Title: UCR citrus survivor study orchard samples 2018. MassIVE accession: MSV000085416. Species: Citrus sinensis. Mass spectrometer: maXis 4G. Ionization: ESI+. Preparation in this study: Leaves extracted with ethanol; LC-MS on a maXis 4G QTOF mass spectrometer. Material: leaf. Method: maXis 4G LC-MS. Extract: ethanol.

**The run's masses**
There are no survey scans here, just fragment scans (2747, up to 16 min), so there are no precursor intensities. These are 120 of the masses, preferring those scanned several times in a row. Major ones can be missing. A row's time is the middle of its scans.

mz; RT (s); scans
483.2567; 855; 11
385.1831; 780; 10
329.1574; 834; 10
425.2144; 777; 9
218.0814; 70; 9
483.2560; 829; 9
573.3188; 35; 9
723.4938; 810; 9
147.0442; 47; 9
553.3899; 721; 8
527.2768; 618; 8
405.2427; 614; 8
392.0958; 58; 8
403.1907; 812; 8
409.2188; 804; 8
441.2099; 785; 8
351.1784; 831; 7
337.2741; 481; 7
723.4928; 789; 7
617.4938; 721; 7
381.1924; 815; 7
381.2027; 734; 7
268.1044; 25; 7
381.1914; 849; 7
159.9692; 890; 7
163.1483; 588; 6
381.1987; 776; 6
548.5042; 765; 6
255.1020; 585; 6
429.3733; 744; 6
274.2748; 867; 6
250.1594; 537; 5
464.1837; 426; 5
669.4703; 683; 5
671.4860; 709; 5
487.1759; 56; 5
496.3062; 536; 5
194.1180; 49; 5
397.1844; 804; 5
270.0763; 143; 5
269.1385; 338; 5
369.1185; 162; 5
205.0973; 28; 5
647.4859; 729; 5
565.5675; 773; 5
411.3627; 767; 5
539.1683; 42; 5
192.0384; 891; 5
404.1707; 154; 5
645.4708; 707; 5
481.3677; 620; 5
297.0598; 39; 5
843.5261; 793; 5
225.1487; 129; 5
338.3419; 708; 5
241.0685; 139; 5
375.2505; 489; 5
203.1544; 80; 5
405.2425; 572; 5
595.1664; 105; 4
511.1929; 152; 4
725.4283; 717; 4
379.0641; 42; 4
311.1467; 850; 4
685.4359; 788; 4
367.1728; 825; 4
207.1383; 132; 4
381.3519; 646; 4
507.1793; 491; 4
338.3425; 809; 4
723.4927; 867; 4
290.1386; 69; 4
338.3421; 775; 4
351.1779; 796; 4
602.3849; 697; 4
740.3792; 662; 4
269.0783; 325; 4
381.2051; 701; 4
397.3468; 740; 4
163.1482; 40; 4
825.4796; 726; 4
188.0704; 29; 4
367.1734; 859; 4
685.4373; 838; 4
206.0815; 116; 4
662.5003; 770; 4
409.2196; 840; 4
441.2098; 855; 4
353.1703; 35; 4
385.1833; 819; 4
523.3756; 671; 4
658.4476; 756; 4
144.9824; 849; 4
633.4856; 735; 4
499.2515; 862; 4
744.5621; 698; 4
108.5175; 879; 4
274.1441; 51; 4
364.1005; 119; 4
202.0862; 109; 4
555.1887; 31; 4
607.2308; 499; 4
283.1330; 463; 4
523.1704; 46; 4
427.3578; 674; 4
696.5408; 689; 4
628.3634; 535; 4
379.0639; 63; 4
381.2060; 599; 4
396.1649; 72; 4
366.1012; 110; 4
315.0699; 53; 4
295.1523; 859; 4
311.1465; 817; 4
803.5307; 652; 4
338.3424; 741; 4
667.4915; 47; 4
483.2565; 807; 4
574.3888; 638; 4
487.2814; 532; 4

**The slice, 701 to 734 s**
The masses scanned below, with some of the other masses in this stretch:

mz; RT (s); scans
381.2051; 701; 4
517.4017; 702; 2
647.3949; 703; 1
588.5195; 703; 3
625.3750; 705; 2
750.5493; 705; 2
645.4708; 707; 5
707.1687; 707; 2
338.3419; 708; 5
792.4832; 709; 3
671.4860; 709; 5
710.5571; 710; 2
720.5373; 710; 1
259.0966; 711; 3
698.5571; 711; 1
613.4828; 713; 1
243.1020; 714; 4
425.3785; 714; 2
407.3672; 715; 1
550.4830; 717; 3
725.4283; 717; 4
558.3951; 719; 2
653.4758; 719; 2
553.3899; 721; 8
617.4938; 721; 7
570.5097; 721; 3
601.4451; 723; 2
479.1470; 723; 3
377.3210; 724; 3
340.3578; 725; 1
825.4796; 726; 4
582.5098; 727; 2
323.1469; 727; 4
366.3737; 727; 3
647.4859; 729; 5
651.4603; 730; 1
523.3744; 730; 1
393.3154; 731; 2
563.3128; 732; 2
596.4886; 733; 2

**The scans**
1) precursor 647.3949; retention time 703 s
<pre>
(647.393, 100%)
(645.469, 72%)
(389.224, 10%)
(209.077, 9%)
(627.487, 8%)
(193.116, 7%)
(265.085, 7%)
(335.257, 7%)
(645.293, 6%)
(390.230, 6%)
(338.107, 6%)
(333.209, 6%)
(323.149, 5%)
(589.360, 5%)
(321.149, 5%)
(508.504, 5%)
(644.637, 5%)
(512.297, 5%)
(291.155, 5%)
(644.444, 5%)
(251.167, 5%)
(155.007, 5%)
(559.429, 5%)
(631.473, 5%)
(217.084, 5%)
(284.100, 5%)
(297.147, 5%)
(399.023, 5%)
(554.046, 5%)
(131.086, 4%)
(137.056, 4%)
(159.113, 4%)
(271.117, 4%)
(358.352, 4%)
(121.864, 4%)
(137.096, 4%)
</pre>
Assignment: Fragments with one fitting formula: 159.113 C7H15N2O2+, 131.086 C10H11+.

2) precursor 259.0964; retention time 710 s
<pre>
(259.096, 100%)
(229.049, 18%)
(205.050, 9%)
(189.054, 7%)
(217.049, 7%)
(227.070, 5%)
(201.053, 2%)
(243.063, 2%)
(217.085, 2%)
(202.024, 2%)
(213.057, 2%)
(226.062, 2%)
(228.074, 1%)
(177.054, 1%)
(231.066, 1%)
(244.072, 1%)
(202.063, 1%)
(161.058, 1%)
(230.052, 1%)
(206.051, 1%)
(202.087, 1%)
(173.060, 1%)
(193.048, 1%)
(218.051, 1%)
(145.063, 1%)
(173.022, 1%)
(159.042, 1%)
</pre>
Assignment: Likely formula C15H14O4 ([M+H]+, ion C15H15O4+). Estimated probability 0.89. Class: Coumarins and derivatives.
Chance of each structure for C15H14O4 [M+H]+:
- Xanthoxyletin, COc1c2c(cc3oc(=O)ccc13)OC(C)(C)C=C2, p=0.24
- 5-Methoxyseselin, COc1cc2c(c3oc(=O)ccc13)C=CC(C)(C)O2, p=0.07
- not listed, p=0.69
Assigned peaks:
- 173.060 = C11H9O2+
- 177.054 = C10H9O3+
- 189.054 = C11H9O3+
- 205.050 = C11H9O4+
- 217.049 = C12H9O4+
- 217.085 = C13H13O3+
- 227.070 = C14H11O3+
- 229.049 = C13H9O4+
- 231.066 = C13H11O4+
- 259.096 = C15H15O4+ (precursor)

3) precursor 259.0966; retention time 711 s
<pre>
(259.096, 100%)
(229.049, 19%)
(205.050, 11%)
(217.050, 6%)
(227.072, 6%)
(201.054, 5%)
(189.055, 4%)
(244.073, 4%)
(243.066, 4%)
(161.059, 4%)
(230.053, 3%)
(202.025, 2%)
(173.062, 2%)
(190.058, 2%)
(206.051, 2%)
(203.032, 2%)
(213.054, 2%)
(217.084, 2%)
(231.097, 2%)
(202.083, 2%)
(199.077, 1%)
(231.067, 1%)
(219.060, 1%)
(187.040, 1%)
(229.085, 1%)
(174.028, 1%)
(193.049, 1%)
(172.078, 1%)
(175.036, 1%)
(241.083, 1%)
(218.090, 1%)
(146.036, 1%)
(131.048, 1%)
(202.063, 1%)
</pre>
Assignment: Likely formula C15H14O4 ([M+H]+, ion C15H15O4+). Estimated probability 0.89. Class: Coumarins and derivatives.
Chance of each structure for C15H14O4 [M+H]+:
- Xanthoxyletin, COc1c2c(cc3oc(=O)ccc13)OC(C)(C)C=C2, p=0.24
- 5-Methoxyseselin, COc1cc2c(c3oc(=O)ccc13)C=CC(C)(C)O2, p=0.07
- not listed, p=0.69
Assigned peaks:
- 161.059 = C10H9O2+
- 187.040 = C11H7O3+
- 189.055 = C11H9O3+
- 193.049 = C10H9O4+
- 201.054 = C12H9O3+
- 202.025 = C11H6O4+•
- 205.050 = C11H9O4+
- 213.054 = C13H9O3+
- 217.050 = C12H9O4+
- 229.049 = C13H9O4+
- 229.085 = C14H13O3+
- 243.066 = C14H11O4+
- 244.073 = C14H12O4+•
- 259.096 = C15H15O4+ (precursor)

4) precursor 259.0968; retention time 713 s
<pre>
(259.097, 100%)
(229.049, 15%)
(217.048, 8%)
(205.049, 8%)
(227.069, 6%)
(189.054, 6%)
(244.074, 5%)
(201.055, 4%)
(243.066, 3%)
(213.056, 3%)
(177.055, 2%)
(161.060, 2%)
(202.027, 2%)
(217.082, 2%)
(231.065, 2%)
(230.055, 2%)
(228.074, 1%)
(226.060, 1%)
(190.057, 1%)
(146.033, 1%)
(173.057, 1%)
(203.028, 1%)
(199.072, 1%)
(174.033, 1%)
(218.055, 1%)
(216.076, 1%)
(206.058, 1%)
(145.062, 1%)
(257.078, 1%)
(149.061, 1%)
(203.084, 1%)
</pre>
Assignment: Likely formula C15H14O4 ([M+H]+, ion C15H15O4+). Estimated probability 0.90. Class: Coumarins and derivatives.
Chance of each structure for C15H14O4 [M+H]+:
- Xanthoxyletin, COc1c2c(cc3oc(=O)ccc13)OC(C)(C)C=C2, p=0.24
- 5-Methoxyseselin, COc1cc2c(c3oc(=O)ccc13)C=CC(C)(C)O2, p=0.07
- not listed, p=0.69
Assigned peaks:
- 149.061 = C9H9O2+
- 161.060 = C10H9O2+
- 177.055 = C10H9O3+
- 189.054 = C11H9O3+
- 201.055 = C12H9O3+
- 205.049 = C11H9O4+
- 217.048 = C12H9O4+
- 227.069 = C14H11O3+
- 229.049 = C13H9O4+
- 231.065 = C13H11O4+
- 243.066 = C14H11O4+
- 244.074 = C14H12O4+•
- 259.097 = C15H15O4+ (precursor)

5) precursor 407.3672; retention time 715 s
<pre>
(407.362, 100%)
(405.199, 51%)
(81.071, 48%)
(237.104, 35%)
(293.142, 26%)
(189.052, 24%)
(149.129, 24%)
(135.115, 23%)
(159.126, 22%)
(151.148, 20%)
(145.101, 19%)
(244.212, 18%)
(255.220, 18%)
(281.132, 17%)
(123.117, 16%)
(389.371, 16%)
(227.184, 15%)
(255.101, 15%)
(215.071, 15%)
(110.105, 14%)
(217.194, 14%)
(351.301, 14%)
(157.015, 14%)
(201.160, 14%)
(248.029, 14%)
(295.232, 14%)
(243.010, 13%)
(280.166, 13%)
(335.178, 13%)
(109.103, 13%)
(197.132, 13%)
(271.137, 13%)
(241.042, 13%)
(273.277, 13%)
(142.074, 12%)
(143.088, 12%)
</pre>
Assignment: Fragments with one fitting formula: 151.148 C11H19+, 145.101 C11H13+, 123.117 C9H15+.

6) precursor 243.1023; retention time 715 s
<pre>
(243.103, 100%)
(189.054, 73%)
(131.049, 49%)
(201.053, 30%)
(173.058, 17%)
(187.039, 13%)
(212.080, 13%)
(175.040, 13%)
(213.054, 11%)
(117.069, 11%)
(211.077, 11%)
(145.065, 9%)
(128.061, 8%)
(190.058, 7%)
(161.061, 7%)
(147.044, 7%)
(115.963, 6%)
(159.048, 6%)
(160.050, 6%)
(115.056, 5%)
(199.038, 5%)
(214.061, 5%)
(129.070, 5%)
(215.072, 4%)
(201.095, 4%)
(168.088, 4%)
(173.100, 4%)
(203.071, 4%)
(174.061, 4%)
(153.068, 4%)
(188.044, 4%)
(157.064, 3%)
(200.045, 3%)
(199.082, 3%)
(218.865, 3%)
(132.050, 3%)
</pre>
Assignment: Composition C15H15O3+; not identified further. Estimated probability 1.00. Class: Coumarins and derivatives.
Assigned peaks:
- 117.069 = C9H9+
- 129.070 = C10H9+
- 131.049 = C9H7O+
- 145.065 = C10H9O+
- 147.044 = C9H7O2+
- 175.040 = C10H7O3+
- 187.039 = C11H7O3+
- 189.054 = C11H9O3+
- 199.038 = C12H7O3+
- 213.054 = C13H9O3+
- 243.103 = C15H15O3+ (precursor)

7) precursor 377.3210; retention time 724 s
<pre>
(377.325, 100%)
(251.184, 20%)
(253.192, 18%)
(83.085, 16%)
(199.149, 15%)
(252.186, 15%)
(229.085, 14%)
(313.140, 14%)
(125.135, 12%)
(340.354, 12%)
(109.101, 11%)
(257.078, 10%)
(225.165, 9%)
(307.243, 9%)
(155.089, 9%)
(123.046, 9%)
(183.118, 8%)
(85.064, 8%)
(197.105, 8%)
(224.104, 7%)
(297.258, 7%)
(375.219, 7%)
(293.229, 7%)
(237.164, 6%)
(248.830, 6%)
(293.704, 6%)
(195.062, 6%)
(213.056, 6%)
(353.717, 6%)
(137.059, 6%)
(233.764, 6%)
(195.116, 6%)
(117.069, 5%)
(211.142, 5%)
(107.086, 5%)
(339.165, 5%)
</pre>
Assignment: Fragments with one fitting formula: 117.069 C9H9+, 109.101 C8H13+, 107.086 C8H11+, 83.085 C6H11+.

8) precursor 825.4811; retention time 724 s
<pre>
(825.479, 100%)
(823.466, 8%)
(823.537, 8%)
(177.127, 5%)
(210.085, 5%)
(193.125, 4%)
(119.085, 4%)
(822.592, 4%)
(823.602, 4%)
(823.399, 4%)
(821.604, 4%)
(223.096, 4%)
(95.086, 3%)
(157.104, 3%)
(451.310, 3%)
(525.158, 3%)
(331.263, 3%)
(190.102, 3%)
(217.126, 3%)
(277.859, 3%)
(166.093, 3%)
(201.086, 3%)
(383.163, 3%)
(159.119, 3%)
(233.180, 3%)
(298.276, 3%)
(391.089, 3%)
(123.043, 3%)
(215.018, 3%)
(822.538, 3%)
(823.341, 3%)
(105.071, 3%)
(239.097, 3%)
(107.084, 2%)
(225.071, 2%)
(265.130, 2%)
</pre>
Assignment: Best ion formula, uncertain: C44H73O12S+.

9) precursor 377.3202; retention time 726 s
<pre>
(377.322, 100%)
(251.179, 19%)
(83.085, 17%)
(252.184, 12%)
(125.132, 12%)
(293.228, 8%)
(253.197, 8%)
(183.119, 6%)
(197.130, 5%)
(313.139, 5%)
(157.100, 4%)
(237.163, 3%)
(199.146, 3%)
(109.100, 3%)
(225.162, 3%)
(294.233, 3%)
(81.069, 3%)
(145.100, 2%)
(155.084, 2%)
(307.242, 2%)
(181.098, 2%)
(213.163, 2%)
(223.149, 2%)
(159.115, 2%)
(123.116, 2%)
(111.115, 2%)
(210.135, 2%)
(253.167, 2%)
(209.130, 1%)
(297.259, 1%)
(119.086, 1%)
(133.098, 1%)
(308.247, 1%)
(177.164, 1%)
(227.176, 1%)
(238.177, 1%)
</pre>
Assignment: Composition C28H41+; not identified further. Estimated probability 0.94. Class: Steroids and steroid derivatives.
Chance of each structure:
- CC(C)C(C)C=CC(C)C1CCC2C3=CC=C4C=CCCC4(C)C3=CCC21C as [M+H]+, p=0.10
- 1alpha-hydroxyvitamin D2, C=C1C(=CC=C2CCCC3(C)C2CCC3C(C)C=CC(C)C(C)C)CC(O)CC1O as [M+H-2H2O]+, p=0.03
- not listed, p=0.87
Assigned peaks:
- 81.069 = C6H9+
- 83.085 = C6H11+
- 109.100 = C8H13+
- 119.086 = C9H11+
- 123.116 = C9H15+
- 125.132 = C9H17+
- 145.100 = C11H13+
- 157.100 = C12H13+
- 177.164 = C13H21+
- 213.163 = C16H21+
- 223.149 = C17H19+
- 237.163 = C18H21+
- 251.179 = C19H23+
- 307.242 = C23H31+
- 377.322 = C28H41+ (precursor)

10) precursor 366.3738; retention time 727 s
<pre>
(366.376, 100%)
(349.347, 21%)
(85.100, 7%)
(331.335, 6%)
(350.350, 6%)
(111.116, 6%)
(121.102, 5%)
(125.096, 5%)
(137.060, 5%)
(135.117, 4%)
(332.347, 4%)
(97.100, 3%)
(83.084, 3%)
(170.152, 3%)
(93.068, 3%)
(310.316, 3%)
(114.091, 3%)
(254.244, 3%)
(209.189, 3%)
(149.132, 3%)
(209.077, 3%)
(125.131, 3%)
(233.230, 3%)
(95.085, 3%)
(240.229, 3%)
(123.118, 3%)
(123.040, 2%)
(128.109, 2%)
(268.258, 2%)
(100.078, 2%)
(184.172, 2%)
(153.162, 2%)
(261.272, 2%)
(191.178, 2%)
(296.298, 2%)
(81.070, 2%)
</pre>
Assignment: Precursor loses NH3 to 349.347, H2O + NH3 to 331.335. Fragments with one fitting formula: 149.132 C11H17+, 135.117 C10H15+, 125.096 C8H13O+, 97.100 C7H13+, 95.085 C7H11+, 81.070 C6H9+.

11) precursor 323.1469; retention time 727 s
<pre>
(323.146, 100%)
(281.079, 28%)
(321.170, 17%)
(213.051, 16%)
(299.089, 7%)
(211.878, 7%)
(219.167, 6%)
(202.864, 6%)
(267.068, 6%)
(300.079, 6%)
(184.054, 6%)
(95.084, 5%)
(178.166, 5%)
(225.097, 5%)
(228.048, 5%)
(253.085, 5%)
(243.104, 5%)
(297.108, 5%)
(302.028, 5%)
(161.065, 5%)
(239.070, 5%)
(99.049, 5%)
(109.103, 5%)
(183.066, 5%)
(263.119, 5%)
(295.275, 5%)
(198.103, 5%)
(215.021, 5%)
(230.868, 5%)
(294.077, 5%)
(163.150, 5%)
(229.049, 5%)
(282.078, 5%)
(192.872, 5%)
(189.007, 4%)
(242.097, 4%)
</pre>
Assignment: Best ion formula, uncertain: C15H24NaO6+. The call may need more than this one scan.

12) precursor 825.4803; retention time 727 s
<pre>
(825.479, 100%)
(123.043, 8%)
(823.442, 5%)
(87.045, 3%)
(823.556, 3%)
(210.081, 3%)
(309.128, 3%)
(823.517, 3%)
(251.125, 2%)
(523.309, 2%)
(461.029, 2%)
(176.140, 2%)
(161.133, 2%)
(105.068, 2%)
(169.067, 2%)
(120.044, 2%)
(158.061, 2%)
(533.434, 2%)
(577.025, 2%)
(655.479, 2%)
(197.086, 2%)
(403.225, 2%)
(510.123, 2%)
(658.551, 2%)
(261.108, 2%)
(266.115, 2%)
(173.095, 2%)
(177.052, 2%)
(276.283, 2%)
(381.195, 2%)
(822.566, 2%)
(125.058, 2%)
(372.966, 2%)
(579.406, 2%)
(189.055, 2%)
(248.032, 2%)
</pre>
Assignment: Fragments with one fitting formula: 161.133 C12H17+, 87.045 C4H7O2+.

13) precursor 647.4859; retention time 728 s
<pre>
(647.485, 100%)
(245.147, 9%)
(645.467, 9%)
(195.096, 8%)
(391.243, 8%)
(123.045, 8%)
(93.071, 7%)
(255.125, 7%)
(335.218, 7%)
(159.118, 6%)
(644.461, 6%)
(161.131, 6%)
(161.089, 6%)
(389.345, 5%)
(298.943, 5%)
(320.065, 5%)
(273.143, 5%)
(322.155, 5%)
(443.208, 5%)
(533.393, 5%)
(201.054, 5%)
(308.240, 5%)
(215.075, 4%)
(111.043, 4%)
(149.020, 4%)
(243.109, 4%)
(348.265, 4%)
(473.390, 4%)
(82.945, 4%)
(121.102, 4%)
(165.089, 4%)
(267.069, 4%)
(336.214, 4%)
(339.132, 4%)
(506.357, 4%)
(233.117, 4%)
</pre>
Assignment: Best ion formula, uncertain: C37H68NaO7+. A better scan would help confirm this.

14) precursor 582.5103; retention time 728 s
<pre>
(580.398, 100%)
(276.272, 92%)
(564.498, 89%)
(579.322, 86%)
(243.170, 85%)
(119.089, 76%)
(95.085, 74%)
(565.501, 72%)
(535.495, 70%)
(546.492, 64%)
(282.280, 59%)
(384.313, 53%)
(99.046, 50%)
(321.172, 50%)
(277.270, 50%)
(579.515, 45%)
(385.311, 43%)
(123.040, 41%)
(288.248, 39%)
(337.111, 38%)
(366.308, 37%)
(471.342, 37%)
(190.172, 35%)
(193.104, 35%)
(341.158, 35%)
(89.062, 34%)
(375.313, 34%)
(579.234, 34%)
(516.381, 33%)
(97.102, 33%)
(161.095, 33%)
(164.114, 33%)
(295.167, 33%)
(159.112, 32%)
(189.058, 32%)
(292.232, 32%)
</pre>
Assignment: Best ion formula, uncertain: C35H68NO5+. Some main peaks are unassigned, so the spectrum may be mixed.

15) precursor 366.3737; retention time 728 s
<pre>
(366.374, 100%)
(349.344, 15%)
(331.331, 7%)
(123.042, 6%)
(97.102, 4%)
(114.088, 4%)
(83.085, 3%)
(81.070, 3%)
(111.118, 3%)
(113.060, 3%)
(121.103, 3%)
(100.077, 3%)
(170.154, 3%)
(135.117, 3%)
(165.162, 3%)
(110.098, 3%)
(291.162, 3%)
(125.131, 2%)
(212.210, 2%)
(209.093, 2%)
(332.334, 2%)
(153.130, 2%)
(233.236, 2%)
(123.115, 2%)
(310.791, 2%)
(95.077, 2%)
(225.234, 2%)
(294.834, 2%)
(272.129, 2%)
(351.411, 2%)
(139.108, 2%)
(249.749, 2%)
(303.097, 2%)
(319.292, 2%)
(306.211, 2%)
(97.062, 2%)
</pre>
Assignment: Best ion formula, uncertain: C24H48NO+.

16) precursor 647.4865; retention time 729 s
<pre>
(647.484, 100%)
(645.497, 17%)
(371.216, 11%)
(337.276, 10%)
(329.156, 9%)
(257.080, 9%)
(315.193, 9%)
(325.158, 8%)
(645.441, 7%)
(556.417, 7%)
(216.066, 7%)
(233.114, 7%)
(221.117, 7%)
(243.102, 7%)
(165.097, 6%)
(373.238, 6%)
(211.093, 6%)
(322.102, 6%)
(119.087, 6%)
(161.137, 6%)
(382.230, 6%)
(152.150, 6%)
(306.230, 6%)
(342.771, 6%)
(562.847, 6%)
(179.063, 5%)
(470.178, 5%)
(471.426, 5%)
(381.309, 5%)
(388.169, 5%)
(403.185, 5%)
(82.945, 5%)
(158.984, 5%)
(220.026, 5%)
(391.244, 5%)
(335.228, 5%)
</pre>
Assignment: Best ion formula, uncertain: C37H68NaO7+. A better scan would help confirm this.

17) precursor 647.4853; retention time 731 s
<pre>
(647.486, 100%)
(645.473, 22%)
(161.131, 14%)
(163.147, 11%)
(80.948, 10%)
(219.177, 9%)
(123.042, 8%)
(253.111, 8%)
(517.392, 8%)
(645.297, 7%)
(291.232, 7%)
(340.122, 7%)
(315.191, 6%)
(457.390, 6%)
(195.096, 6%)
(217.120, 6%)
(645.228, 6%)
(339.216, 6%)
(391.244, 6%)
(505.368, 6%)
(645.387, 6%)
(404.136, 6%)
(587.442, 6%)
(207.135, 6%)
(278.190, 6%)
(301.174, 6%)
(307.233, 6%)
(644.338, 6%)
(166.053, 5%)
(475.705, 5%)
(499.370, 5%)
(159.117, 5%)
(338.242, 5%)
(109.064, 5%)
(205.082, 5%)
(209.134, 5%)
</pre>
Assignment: Best ion formula, uncertain: C37H68NaO7+. A better scan would help confirm this.

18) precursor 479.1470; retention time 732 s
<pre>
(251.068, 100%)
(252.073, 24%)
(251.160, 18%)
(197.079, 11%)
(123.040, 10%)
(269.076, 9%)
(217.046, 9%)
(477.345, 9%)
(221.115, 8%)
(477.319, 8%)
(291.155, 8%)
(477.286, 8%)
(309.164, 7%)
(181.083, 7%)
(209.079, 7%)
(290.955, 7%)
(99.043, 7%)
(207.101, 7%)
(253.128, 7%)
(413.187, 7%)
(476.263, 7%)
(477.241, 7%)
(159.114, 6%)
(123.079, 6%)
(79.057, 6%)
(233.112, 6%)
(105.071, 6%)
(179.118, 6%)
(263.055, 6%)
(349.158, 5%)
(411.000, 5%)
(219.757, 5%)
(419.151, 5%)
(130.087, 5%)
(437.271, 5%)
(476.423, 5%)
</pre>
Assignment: Composition C28H24NaO6+; not identified further. A better scan would help confirm this. Estimated probability 0.97.
Assigned peaks:
- 123.079 = C6H12NaO+
- 181.083 = C8H14NaO3+
- 197.079 = C8H14NaO4+
- 207.101 = C12H15O3+
- 209.079 = C9H14NaO4+
- 217.046 = C10H10NaO4+
- 251.068 = C14H12NaO3+
- 263.055 = C13H11O6+
- 309.164 = C24H21+

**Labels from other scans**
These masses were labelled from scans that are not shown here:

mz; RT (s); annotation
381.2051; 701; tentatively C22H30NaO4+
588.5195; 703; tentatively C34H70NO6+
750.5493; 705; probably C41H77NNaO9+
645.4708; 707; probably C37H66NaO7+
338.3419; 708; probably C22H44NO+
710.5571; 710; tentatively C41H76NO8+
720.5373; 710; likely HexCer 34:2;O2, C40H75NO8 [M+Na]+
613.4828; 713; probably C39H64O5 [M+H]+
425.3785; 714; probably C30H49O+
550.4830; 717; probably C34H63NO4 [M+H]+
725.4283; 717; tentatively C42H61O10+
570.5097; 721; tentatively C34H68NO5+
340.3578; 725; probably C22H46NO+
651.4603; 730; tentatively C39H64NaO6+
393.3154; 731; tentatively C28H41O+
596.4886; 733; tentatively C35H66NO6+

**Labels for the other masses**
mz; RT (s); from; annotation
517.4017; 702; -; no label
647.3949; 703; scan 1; no label
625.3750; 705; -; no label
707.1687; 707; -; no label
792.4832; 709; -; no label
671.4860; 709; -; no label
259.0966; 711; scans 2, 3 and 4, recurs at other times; probably C15H14O4 [M+H]+ (perhaps background, or a peak's tail)
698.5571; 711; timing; probably [M+H]+ of the molecule that gives 720.5373 (likely HexCer 34:2;O2)
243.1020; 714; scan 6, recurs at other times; C15H15O3+ (perhaps background, or a peak's tail)
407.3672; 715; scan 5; no label
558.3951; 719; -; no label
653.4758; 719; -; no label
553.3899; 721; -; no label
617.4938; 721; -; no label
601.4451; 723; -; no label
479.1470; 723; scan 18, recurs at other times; probably C28H24NaO6+ (perhaps background, or a peak's tail)
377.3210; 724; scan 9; C28H41+
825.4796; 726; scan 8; tentatively C44H73O12S+
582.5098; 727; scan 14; tentatively C35H68NO5+ (the spectrum may be mixed)
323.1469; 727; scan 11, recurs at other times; tentatively C15H24NaO6+ (perhaps background, or a peak's tail)
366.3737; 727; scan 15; tentatively C24H48NO+
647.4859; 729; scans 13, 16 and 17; tentatively C37H68NaO7+
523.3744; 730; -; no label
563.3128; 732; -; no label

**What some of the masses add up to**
- At 710 s, 2 masses probably come from one molecule, likely HexCer 34:2;O2 (C40H75NO8): 720.5373 [M+Na]+ and 698.5571 [M+H]+.